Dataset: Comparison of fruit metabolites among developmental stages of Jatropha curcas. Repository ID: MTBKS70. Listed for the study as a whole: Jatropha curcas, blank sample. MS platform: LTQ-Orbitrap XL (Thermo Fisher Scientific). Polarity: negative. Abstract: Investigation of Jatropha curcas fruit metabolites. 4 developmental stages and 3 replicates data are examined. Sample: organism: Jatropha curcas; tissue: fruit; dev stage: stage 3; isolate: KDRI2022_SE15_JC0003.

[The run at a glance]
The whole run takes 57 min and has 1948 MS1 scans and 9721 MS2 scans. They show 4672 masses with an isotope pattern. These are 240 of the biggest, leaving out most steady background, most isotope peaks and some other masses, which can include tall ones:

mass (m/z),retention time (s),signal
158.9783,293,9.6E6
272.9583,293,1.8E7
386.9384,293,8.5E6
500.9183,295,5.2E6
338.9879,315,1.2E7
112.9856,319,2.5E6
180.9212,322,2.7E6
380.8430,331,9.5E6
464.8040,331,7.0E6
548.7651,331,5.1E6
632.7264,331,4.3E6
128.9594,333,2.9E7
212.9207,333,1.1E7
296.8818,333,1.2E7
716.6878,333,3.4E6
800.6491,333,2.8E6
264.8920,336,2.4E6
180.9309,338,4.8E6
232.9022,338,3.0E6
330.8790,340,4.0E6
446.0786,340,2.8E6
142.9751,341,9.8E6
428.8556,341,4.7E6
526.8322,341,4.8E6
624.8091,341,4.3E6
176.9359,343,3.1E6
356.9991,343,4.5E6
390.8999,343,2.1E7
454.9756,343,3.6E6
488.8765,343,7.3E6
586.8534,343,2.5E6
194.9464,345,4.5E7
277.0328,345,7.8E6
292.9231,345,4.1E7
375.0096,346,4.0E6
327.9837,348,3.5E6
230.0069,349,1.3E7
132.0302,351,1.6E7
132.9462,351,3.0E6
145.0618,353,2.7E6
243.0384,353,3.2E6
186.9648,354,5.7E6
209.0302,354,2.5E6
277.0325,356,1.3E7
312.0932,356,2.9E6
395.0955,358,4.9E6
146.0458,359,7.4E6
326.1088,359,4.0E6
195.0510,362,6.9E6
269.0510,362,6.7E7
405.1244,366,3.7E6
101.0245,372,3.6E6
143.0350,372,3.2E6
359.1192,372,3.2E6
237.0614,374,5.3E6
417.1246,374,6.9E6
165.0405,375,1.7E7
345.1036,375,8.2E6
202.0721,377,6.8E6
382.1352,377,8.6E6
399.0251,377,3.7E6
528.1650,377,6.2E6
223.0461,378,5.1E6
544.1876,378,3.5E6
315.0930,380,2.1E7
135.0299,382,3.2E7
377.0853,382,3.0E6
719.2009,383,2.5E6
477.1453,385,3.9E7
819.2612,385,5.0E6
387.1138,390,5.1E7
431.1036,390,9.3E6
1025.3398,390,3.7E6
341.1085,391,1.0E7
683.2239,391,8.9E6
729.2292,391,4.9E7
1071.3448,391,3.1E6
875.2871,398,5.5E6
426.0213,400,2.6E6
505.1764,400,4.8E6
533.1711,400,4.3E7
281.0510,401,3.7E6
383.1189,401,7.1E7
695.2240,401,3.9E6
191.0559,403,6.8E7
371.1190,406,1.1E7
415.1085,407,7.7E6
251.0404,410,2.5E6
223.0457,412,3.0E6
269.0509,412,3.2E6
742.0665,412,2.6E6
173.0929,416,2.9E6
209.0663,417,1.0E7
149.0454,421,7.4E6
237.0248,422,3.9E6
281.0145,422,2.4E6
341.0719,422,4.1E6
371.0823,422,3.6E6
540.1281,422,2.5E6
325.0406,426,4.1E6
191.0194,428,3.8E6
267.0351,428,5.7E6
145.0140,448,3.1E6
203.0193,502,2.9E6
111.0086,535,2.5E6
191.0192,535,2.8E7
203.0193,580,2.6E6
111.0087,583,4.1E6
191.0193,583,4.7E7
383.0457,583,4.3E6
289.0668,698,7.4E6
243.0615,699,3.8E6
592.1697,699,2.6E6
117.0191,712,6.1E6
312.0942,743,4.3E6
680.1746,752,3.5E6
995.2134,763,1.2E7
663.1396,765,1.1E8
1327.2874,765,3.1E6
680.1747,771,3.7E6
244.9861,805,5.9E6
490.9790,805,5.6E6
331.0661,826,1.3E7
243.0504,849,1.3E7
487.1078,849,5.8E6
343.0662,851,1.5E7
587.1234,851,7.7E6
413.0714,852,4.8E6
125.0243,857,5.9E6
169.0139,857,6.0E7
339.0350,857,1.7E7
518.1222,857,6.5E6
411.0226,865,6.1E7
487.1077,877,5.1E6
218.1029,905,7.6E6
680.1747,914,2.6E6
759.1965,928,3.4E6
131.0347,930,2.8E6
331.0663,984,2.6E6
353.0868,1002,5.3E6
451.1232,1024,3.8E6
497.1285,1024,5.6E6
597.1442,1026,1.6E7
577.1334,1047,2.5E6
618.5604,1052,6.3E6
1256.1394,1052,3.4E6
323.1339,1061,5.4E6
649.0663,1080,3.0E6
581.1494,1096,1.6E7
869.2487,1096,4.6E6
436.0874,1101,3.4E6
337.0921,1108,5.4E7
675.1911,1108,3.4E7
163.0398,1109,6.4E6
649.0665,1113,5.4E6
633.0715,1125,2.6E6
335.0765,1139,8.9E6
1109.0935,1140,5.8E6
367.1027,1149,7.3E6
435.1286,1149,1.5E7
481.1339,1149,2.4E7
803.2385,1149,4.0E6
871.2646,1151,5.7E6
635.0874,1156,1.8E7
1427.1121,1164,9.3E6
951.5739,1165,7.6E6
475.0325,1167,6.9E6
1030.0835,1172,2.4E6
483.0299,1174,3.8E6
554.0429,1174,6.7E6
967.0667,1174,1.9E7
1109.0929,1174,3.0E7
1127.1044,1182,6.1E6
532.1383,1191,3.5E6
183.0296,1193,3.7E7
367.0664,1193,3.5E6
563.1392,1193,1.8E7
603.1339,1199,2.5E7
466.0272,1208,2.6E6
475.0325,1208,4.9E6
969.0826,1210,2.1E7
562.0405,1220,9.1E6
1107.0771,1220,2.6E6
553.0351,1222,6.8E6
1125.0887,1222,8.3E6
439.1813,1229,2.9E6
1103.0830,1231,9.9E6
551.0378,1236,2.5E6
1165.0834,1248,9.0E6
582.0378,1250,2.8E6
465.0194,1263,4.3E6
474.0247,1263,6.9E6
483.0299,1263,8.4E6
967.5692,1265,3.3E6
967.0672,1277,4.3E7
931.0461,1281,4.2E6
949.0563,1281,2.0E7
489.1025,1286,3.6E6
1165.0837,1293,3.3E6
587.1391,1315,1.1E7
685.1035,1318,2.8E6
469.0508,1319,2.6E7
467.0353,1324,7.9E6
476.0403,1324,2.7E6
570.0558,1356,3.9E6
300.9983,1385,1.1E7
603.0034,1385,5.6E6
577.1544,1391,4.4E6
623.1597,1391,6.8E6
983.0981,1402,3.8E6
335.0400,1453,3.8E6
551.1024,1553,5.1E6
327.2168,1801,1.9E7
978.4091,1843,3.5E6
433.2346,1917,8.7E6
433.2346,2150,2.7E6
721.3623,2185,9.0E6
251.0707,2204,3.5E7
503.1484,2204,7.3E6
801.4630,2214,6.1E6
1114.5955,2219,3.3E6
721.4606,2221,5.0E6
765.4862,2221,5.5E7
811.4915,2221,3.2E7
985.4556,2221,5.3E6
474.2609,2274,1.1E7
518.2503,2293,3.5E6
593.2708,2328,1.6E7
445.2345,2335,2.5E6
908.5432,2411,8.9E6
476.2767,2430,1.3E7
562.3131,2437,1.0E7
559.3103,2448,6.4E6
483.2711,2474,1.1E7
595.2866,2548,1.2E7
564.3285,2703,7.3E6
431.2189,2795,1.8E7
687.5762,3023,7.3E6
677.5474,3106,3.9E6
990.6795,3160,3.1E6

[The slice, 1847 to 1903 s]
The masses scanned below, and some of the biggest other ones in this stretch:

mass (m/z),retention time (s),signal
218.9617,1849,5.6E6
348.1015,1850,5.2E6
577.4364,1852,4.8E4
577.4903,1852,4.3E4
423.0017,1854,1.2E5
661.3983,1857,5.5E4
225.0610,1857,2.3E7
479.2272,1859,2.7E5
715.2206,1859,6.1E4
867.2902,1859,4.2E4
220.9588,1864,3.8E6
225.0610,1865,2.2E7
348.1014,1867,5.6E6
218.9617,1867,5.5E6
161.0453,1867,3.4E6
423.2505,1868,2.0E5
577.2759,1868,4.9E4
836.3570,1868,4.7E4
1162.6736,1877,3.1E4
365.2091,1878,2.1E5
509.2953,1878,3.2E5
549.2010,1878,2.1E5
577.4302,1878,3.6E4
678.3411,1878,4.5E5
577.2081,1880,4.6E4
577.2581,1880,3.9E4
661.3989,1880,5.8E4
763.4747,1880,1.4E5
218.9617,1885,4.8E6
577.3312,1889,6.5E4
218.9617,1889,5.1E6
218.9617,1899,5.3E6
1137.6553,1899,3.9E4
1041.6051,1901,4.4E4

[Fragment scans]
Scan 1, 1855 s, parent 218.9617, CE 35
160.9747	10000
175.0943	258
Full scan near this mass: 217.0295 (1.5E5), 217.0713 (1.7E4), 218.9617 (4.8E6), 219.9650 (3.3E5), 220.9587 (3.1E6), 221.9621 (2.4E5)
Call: Tentative composition C8H5Cl2O3-. Much of the strong signal is not assigned to this ion.

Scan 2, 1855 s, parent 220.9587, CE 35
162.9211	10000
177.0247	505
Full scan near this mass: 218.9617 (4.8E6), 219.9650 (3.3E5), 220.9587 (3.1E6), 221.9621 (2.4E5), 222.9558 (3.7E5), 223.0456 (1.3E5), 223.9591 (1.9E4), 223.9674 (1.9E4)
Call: Tentative composition C8H5Cl2O3-. What was isolated is the M+2 isotope of that ion.

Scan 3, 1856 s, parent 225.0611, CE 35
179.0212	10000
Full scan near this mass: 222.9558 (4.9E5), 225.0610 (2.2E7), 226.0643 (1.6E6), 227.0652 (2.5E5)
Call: Tentative composition C7H13O8-. This scan alone may not settle the call.
Peak assignments: 179.0212 C5H7O7- (loss of C2H6O)

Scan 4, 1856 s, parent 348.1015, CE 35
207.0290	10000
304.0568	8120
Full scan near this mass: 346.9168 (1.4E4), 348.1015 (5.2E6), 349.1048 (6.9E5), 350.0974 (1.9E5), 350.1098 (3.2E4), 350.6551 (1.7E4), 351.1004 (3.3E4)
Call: [M-H]- of C16H19N3O4S; a weak lead is Ampicillin, CC1(C)SC2C(NC(=O)C(N)c3ccccc3)C(=O)N2C1C(=O)O or something close to it. This scan alone may not settle the call.

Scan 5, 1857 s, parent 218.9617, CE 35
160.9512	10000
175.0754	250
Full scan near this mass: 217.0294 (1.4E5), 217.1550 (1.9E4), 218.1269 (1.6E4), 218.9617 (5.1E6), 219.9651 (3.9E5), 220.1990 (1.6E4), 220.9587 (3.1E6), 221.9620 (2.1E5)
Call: Tentative composition C8H5Cl2O3-. Much of the strong signal is not assigned to this ion.

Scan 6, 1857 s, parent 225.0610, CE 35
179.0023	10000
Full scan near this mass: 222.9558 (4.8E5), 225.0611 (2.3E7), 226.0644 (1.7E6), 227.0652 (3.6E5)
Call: Tentative composition C7H13O8-. This scan alone may not settle the call. Much of the strong signal is not assigned to this ion.

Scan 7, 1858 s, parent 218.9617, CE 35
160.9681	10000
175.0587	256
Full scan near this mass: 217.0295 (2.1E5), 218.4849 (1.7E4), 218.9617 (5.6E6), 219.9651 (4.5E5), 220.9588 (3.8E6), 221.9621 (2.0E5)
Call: Composition C8H5Cl2O3-; not identified further. This scan alone may not settle the call. Much of the strong signal is not assigned to this ion.

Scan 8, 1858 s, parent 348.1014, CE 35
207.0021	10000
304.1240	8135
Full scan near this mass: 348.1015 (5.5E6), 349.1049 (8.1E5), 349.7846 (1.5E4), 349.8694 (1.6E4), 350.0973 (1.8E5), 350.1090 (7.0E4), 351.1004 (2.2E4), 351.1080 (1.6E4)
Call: Tentative composition C16H18N3O4S-. This scan alone may not settle the call. Much of the strong signal is not assigned to this ion.

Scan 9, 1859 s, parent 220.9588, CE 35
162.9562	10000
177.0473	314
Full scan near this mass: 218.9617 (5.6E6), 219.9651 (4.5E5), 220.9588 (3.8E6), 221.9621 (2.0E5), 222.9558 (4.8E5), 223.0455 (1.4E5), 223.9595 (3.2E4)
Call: Composition C8H5Cl2O3-; not identified further. What was isolated is the M+2 isotope of that ion.

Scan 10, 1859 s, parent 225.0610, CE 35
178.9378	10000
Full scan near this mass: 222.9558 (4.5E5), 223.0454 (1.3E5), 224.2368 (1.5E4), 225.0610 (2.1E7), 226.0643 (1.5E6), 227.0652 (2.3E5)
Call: Tentative composition C7H13O8-. This scan alone may not settle the call. Much of the strong signal is not assigned to this ion.

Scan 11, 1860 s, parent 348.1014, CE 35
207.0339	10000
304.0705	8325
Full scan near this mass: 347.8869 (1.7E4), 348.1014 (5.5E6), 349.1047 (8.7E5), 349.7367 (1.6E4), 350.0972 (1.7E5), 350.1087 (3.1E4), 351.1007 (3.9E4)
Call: [M-H]- of C16H19N3O4S; a weak lead is Ampicillin, CC1(C)SC2C(NC(=O)C(N)c3ccccc3)C(=O)N2C1C(=O)O or something close to it. This scan alone may not settle the call.

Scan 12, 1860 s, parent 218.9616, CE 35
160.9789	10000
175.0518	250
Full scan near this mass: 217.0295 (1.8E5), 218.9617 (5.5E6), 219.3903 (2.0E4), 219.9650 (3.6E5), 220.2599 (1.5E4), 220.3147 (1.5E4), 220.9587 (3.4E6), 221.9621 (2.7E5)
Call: Tentative composition C8H5Cl2O3-. Much of the strong signal is not assigned to this ion.

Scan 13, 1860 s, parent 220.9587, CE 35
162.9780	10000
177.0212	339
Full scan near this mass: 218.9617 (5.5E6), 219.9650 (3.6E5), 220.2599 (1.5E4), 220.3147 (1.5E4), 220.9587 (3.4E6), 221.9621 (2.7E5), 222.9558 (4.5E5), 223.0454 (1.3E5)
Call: Tentative composition C8H5Cl2O3-. What was isolated is the M+2 isotope of that ion.

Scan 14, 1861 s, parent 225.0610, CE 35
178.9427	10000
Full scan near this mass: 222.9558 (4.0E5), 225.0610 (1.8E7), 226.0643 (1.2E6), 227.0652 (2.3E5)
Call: Tentative composition C7H13O8-. This scan alone may not settle the call. Much of the strong signal is not assigned to this ion.

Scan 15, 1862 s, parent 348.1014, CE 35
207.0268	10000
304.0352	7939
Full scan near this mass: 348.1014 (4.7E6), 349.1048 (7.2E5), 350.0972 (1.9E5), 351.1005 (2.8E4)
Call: [M-H]- of C16H19N3O4S; a weak lead is Ampicillin, CC1(C)SC2C(NC(=O)C(N)c3ccccc3)C(=O)N2C1C(=O)O or something close to it. This scan alone may not settle the call.

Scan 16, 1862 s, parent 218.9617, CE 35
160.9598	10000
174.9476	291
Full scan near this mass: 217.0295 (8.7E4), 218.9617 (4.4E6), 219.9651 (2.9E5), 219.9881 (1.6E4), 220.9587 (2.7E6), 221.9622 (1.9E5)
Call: Tentatively 2,4-Dichlorophenoxyacetic acid, O=C(O)COc1ccc(Cl)cc1Cl (C8H6Cl2O3, [M-H]-). Much of the strong signal is not assigned to this ion.

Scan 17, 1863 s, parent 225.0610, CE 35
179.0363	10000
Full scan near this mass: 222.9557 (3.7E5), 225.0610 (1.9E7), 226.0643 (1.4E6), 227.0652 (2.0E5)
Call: Tentative composition C7H13O8-. This scan alone may not settle the call. Much of the strong signal is not assigned to this ion.

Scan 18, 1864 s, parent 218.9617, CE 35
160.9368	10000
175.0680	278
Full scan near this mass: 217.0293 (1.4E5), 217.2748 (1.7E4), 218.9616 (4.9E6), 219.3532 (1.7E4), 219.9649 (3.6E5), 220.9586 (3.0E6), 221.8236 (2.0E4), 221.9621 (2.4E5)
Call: Composition C8H5Cl2O3-; not identified further. This scan alone may not settle the call. Much of the strong signal is not assigned to this ion.

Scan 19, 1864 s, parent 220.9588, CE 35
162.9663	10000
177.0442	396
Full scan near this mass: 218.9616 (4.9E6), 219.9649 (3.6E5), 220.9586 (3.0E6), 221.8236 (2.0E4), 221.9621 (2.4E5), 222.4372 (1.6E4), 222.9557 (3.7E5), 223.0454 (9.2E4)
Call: Tentative composition C8H5Cl2O3-. What was isolated is the M+2 isotope of that ion.

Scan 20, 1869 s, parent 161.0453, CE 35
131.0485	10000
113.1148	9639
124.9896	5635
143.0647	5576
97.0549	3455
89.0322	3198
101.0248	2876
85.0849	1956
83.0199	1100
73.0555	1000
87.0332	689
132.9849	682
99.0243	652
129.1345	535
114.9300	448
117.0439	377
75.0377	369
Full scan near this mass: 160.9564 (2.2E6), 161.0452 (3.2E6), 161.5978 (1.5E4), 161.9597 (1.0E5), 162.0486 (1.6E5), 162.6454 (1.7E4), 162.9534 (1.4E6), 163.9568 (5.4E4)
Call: Tentative composition C6H9O5-. Another ion of the same compound would help confirm this. Much of the strong signal is not assigned to this ion.

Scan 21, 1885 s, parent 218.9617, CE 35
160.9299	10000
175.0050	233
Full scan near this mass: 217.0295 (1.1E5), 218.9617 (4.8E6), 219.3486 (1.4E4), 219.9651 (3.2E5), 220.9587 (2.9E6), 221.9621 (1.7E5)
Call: Composition C8H5Cl2O3-; not identified further. This scan alone may not settle the call. Much of the strong signal is not assigned to this ion.

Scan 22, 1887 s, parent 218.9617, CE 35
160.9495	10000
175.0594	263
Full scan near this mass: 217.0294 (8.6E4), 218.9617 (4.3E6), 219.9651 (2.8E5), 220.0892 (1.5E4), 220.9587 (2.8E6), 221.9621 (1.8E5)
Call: Tentative composition C8H5Cl2O3-. This scan alone may not settle the call. Much of the strong signal is not assigned to this ion.

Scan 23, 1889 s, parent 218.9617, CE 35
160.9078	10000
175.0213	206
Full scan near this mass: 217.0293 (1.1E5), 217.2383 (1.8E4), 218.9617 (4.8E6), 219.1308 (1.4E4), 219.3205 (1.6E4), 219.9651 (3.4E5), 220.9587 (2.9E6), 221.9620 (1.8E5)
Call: Tentative composition C8H5Cl2O3-. Much of the strong signal is not assigned to this ion.

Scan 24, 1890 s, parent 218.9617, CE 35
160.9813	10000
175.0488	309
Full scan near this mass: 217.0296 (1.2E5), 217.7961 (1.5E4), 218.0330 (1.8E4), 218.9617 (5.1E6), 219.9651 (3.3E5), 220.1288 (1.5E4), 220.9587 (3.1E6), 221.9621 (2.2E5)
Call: Tentative composition C8H5Cl2O3-. This scan alone may not settle the call. Much of the strong signal is not assigned to this ion.

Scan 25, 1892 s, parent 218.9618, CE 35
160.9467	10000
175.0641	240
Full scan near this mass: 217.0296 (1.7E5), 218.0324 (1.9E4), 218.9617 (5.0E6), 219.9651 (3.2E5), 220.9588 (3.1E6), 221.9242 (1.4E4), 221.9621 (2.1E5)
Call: Composition C8H5Cl2O3-; not identified further. This scan alone may not settle the call. Much of the strong signal is not assigned to this ion.

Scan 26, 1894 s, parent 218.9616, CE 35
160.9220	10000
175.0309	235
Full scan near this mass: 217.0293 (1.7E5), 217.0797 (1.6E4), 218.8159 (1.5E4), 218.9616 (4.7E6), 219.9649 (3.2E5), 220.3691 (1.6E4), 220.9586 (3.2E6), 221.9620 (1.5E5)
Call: Tentative composition C8H5Cl2O3-. This scan alone may not settle the call. Much of the strong signal is not assigned to this ion.

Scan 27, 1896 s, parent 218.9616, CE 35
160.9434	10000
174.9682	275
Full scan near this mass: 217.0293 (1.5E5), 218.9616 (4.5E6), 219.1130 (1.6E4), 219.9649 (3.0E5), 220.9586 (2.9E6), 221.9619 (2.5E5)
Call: Tentative composition C8H5Cl2O3-. This scan alone may not settle the call. Much of the strong signal is not assigned to this ion.

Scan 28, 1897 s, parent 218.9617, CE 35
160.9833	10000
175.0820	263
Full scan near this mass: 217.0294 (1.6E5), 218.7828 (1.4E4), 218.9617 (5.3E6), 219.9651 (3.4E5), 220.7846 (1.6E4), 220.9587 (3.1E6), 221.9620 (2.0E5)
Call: Tentative composition C8H5Cl2O3-. This scan alone may not settle the call. Much of the strong signal is not assigned to this ion.

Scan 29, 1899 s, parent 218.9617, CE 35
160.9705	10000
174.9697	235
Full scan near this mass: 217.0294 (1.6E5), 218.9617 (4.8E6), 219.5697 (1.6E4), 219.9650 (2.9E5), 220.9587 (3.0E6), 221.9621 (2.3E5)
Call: Tentative composition C8H5Cl2O3-. Much of the strong signal is not assigned to this ion.

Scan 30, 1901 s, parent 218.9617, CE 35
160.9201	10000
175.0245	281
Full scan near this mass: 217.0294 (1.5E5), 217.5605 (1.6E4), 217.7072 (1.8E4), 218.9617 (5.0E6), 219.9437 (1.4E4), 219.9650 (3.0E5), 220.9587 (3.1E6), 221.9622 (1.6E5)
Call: Tentative composition C8H5Cl2O3-. Much of the strong signal is not assigned to this ion.

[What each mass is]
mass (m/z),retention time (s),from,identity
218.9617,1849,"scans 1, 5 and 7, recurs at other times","tentatively C8H5Cl2O3- (the spectrum may be mixed) (perhaps background, or a peak's tail)"
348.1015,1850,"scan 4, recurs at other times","tentatively Ampicillin or an isomer, C16H19N3O4S [M-H]- (perhaps background, or a peak's tail)"
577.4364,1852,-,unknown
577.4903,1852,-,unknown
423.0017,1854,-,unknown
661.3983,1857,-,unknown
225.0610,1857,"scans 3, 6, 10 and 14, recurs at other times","tentatively C7H13O8- (perhaps background, or a peak's tail)"
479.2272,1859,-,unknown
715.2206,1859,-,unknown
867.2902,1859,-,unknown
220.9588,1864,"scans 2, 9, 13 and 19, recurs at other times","perhaps an isotope peak of C8H5Cl2O3- (perhaps background, or a peak's tail)"
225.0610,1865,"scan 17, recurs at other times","tentatively C7H13O8- (the spectrum may be mixed) (perhaps background, or a peak's tail)"
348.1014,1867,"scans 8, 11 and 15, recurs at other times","tentatively Ampicillin or an isomer, C16H19N3O4S [M-H]- (perhaps background, or a peak's tail)"
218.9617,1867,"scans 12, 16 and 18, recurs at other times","tentatively 2,4-Dichlorophenoxyacetic acid, C8H6Cl2O3 [M-H]- (the spectrum may be mixed) (perhaps background, or a peak's tail)"
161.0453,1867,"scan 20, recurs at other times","tentatively C6H9O5- (the spectrum may be mixed) (perhaps background, or a peak's tail)"
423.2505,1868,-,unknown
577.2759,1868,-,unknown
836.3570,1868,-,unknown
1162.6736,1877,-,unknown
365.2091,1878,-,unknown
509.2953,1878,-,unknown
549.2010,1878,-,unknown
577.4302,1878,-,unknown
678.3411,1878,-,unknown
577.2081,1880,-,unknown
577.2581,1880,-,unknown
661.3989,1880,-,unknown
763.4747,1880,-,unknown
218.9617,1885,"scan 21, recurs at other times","probably C8H5Cl2O3- (the spectrum may be mixed) (perhaps background, or a peak's tail)"
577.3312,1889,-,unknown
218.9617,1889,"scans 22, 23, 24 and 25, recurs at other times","tentatively C8H5Cl2O3- (the spectrum may be mixed) (perhaps background, or a peak's tail)"
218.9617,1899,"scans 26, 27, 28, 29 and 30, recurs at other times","tentatively C8H5Cl2O3- (the spectrum may be mixed) (perhaps background, or a peak's tail)"
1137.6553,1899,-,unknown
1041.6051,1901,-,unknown